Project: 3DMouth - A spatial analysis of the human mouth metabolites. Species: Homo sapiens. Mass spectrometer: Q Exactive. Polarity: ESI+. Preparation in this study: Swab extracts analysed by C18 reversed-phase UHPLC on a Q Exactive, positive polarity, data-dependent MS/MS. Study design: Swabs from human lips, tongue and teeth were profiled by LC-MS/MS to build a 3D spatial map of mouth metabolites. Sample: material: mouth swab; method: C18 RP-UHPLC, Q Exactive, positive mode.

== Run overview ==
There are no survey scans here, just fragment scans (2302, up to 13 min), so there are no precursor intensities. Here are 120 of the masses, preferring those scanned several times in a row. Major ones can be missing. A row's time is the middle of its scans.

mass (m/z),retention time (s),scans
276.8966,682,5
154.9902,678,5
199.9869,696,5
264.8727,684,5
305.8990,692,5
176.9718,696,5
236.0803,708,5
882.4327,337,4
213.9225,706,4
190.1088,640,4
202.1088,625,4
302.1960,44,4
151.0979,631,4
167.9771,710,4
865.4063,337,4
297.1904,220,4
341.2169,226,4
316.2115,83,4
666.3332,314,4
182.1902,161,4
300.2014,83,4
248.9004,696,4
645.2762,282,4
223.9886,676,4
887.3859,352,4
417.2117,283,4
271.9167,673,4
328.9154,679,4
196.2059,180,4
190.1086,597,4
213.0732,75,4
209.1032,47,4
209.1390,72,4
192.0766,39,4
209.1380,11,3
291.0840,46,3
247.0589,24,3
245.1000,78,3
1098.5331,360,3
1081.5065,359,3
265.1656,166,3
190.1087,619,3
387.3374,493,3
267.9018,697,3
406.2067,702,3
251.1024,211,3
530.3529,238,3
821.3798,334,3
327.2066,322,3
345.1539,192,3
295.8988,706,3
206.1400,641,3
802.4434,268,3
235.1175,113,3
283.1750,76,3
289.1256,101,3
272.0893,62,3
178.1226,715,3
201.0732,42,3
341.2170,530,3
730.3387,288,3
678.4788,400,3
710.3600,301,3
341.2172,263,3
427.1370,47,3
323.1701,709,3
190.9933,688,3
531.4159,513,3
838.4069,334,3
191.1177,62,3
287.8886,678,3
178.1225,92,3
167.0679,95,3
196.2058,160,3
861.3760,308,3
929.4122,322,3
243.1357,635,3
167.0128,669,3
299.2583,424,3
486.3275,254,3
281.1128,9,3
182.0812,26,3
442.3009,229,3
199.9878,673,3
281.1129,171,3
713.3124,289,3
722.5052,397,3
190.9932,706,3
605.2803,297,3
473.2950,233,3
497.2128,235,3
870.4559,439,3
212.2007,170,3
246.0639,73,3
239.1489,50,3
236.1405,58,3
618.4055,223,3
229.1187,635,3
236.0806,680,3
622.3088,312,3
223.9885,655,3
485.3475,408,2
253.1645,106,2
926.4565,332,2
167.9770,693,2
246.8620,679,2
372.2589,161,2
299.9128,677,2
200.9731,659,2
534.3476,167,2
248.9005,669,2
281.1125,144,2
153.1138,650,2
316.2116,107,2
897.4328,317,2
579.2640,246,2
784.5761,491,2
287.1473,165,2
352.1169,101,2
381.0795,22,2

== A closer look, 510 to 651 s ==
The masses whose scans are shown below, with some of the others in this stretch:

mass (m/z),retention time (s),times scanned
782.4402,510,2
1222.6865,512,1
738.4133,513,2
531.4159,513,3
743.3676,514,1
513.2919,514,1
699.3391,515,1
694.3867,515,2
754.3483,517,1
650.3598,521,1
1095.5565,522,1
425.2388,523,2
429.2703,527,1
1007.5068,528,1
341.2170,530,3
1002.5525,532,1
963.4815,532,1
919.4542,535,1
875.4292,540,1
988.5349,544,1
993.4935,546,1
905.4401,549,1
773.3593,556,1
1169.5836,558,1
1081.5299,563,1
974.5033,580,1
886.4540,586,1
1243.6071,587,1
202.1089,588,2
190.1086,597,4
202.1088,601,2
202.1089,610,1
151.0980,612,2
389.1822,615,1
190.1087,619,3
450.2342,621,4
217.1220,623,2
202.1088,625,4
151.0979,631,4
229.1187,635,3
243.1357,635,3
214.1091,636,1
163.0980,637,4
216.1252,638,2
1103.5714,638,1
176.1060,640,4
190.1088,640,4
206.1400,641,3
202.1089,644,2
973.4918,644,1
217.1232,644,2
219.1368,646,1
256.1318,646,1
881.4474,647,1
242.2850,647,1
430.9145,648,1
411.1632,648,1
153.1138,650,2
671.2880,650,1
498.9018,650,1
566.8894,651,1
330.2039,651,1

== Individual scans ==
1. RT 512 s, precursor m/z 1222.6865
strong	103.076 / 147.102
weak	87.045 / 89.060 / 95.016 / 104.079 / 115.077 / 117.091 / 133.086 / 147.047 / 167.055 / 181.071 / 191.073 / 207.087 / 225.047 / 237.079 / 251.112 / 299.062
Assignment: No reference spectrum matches. Formula: undetermined. By mass alone: 103.076 C5H11O2+, 89.060 C4H9O2+.

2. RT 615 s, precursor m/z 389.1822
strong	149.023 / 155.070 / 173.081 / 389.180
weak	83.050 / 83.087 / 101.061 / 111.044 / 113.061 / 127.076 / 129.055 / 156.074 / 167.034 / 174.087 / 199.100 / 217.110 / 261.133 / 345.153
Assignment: Fragments: 173.081 C8H13O4+, 149.023 C8H5O3+, 111.044 C6H7O2+, 83.050 C5H7O+. [M+H]+ of C18H28O9; best candidate, uncertain: 1,4,7,14,17-pentaoxacyclotricosane-8,13,18,23-tetrone, O=C1CCCCC(=O)OCCOC(=O)CCCCC(=O)OCCOCCO1. Estimated probability 0.65.
Ranked candidates for C18H28O9 [M+H]+: 1,4,7,14,17-pentaoxacyclotricosane-8,13,18,23-tetrone, O=C1CCCCC(=O)OCCOC(=O)CCCCC(=O)OCCOCCO1 0.65; other 0.35

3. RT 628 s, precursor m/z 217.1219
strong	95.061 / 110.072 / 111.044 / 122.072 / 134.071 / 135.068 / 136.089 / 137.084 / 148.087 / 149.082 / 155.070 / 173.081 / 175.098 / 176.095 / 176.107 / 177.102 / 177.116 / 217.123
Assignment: Best ion formula, uncertain: C14H17O2+. This spectrum alone may not be enough to confirm it. Much of the strong signal is not assigned to this ion.

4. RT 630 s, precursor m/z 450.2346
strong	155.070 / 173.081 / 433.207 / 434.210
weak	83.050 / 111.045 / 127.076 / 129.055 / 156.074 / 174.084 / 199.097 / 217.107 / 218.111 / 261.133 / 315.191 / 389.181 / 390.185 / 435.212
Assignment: Assigned product ions: 433.207 C20H33O10+, 173.081 C8H13O4+. Likely 1,4,7,14,17,20-hexaoxacyclohexacosane-8,13,21,26-tetrone, O=C1CCCCC(=O)OCCOCCOC(=O)CCCCC(=O)OCCOCCO1 (C20H32O10, [M+NH4]+). Estimated probability 0.74. Likely class: Carboxylic acids and derivatives.
Ranked candidates for C20H32O10 [M+NH4]+: 1,4,7,14,17,20-hexaoxacyclohexacosane-8,13,21,26-tetrone, O=C1CCCCC(=O)OCCOCCOC(=O)CCCCC(=O)OCCOCCO1 0.74; other 0.26

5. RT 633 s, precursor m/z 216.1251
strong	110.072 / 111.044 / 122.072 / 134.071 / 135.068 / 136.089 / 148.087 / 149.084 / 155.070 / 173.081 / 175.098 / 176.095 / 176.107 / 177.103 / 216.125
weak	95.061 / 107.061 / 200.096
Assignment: Best ion formula, uncertain: C11H14N5+. This ion alone may not settle the call.

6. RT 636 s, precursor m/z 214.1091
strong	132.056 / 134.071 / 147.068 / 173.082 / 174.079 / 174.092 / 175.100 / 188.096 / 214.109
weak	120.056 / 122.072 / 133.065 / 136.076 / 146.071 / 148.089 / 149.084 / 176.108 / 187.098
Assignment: The ion is C11H12N5+. This scan alone may not settle the call. Estimated probability 0.94.

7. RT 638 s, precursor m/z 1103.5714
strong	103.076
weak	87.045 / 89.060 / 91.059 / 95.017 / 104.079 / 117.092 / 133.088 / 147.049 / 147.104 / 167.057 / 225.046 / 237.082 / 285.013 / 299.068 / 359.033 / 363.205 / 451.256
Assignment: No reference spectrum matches. Formula: undetermined. By mass alone: 103.076 C5H11O2+, 89.060 C4H9O2+.

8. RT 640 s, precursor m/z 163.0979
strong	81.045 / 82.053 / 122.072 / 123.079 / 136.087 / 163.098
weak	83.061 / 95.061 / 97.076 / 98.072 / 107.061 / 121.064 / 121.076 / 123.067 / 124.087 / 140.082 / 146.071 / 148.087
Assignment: Fragment formulas: 136.087 C7H10N3+, 122.072 C6H8N3+, 95.061 C5H7N2+, 81.045 C4H5N2+. The ion is C8H11N4+. Estimated probability 1.00.

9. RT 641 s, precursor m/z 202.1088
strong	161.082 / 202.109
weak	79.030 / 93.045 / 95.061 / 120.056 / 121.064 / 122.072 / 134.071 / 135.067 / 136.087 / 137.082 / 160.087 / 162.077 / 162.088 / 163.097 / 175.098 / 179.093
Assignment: The ion is C10H12N5+. Estimated probability 0.99.

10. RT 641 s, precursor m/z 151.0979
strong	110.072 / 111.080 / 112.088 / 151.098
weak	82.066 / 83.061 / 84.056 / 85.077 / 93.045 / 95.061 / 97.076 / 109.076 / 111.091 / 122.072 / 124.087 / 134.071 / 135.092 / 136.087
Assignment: Peaks explained: 134.071 C7H8N3+, 124.087 C6H10N3+, 112.088 C5H10N3+, 111.091 C6H11N2+, 110.072 C5H8N3+, 109.076 C6H9N2+. The ion is C7H11N4+. Estimated probability 0.99.

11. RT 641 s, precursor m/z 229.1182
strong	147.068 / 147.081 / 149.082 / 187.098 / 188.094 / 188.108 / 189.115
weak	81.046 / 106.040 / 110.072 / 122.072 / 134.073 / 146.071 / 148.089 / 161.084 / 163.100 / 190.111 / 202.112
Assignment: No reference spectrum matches. Formula: undetermined. By mass alone: 146.071 C8H8N3+.

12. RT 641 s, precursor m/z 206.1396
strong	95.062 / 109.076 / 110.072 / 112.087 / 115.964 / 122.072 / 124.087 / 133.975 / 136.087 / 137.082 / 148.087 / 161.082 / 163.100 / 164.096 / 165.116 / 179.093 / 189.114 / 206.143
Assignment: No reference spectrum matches. Formula: undetermined. Neutral losses: NH3 to 189.114, C2H7N to 161.082. By mass alone: 148.087 C8H10N3+, 136.087 C7H10N3+, 124.087 C6H10N3+, 122.072 C6H8N3+, 109.076 C6H9N2+.

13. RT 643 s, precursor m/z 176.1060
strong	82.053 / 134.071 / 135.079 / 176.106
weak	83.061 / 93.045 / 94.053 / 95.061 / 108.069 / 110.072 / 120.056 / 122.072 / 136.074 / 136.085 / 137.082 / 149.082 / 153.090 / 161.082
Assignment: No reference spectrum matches. Formula: undetermined. By mass alone: 134.071 C7H8N3+, 120.056 C6H6N3+.

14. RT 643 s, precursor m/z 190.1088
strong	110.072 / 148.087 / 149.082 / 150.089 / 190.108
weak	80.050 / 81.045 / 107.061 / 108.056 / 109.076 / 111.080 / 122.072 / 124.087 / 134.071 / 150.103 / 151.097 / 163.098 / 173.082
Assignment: Fragment formulas: 149.082 C7H9N4+, 148.087 C8H10N3+, 110.072 C5H8N3+. The ion is C9H12N5+. Estimated probability 0.97.

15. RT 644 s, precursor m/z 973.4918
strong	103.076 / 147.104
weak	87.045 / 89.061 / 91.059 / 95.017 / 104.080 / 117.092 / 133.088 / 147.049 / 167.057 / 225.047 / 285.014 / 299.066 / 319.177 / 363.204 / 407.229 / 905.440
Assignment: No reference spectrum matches. Formula: undetermined. By mass alone: 103.076 C5H11O2+, 89.061 C4H9O2+.

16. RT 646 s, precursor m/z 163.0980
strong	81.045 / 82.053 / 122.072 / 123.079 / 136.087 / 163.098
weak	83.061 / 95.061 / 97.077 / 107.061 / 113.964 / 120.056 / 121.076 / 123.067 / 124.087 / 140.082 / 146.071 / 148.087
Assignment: Assigned product ions: 136.087 C7H10N3+, 122.072 C6H8N3+, 81.045 C4H5N2+. The ion is C8H11N4+. Estimated probability 1.00.

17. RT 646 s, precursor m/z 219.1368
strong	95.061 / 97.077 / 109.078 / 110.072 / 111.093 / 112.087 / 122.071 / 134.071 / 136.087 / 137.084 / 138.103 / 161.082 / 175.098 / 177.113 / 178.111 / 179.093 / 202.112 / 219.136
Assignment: Peaks explained: 136.087 C7H10N3+, 112.087 C5H10N3+, 110.072 C5H8N3+. The ion is C10H15N6+. Estimated probability 0.97.

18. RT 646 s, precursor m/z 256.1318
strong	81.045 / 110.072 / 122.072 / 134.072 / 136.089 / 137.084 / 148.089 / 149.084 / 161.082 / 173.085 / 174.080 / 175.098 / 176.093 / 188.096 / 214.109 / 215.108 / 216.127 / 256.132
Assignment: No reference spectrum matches. Formula: undetermined. By mass alone: 81.045 C4H5N2+.

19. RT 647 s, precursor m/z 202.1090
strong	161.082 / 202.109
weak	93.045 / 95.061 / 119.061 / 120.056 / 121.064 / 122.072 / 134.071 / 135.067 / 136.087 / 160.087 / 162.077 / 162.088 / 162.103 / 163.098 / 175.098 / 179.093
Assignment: Fragments: 161.082 C8H9N4+, 120.056 C6H6N3+. The ion is C10H12N5+. Estimated probability 0.99.

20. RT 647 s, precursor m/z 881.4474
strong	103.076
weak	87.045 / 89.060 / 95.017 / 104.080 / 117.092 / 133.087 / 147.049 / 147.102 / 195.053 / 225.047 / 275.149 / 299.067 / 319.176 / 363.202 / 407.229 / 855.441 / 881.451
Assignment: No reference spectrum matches. Formula: undetermined. By mass alone: 103.076 C5H11O2+, 89.060 C4H9O2+.

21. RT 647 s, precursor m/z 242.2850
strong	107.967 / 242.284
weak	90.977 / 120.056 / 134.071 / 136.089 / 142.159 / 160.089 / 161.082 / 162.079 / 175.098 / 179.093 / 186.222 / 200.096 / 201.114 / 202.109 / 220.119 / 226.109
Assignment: Assigned ions: 186.222 C12H28N+, 142.159 C9H20N+. Best ion formula, uncertain: C16H36N+.

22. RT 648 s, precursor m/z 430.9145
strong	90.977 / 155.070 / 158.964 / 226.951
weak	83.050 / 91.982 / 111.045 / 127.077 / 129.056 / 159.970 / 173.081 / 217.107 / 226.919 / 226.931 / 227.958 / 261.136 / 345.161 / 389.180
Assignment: Reads as salt cluster ion. Estimated probability 0.84.

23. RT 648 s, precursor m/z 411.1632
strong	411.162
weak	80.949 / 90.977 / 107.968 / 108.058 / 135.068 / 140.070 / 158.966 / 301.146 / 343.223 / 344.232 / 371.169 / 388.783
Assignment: Best ion formula, uncertain: C18H28NaO9+. This ion alone may not settle the call.

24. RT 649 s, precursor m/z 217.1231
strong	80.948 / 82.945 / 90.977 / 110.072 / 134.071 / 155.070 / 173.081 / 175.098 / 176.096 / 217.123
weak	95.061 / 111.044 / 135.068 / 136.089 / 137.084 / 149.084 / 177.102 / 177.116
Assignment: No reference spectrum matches. Formula: undetermined. By mass alone: 95.061 C5H7N2+.

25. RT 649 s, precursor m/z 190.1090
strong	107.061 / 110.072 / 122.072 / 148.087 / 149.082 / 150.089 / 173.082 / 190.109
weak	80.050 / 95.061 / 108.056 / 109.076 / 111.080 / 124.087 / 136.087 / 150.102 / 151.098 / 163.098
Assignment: Assigned ions: 149.082 C7H9N4+, 148.087 C8H10N3+. The ion is C9H12N5+. Estimated probability 0.97.

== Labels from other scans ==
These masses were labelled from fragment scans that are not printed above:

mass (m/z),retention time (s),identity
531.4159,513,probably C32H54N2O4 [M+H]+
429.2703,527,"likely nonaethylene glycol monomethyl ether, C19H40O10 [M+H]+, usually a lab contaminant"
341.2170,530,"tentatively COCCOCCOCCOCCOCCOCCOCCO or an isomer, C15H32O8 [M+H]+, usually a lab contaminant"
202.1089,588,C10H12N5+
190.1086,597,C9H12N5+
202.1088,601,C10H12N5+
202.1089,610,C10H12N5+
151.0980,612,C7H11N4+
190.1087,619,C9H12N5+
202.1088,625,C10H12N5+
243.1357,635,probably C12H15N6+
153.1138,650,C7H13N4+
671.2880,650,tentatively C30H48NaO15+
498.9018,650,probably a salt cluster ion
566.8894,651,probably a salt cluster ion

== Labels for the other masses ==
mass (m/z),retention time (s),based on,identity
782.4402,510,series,"likely a PEG-type polymer or detergent, in a series with steps of C2H4O"
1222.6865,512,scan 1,unknown
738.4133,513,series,"likely a PEG-type polymer or detergent, in a series with steps of C2H4O"
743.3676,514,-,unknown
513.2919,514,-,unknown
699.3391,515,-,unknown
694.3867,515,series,"likely a PEG-type polymer or detergent, in a series with steps of C2H4O"
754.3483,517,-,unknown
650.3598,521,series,"likely a PEG-type polymer or detergent, in a series with steps of C2H4O"
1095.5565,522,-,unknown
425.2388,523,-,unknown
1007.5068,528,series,"likely a PEG-type polymer or detergent, in a series with steps of C2H4O"
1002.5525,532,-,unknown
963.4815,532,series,"likely a PEG-type polymer or detergent, in a series with steps of C2H4O"
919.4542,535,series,"likely a PEG-type polymer or detergent, in a series with steps of C2H4O"
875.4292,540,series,"likely a PEG-type polymer or detergent, in a series with steps of C2H4O"
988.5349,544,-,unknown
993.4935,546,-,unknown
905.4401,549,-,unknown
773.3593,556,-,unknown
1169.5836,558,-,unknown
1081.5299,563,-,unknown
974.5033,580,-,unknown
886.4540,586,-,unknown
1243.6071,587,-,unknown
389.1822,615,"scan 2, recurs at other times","tentatively 1,4,7,14,17-pentaoxacyclotricosane-8,13,18,23-tetrone, C18H28O9 [M+H]+, usually a lab contaminant (perhaps background, or a peak's tail)"
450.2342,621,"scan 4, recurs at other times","likely 1,4,7,14,17,20-hexaoxacyclohexacosane-8,13,21,26-tetrone, C20H32O10 [M+NH4]+, usually a lab contaminant (perhaps background, or a peak's tail)"
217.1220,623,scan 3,tentatively C14H17O2+ (the spectrum may be mixed)
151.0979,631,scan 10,C7H11N4+
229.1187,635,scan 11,unknown
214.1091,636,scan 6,probably C11H12N5+
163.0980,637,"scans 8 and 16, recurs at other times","C8H11N4+ (perhaps background, or a peak's tail)"
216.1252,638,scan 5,tentatively C11H14N5+
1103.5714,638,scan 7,unknown
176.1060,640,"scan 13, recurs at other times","unknown (perhaps background, or a peak's tail)"
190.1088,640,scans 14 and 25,C9H12N5+
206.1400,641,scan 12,unknown
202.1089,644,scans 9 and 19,C10H12N5+
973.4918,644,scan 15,unknown
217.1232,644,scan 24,unknown
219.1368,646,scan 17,C10H15N6+
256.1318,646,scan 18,unknown
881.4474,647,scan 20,unknown
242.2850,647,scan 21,tentatively C16H36N+
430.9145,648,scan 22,probably a salt cluster ion
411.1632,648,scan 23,tentatively C18H28NaO9+
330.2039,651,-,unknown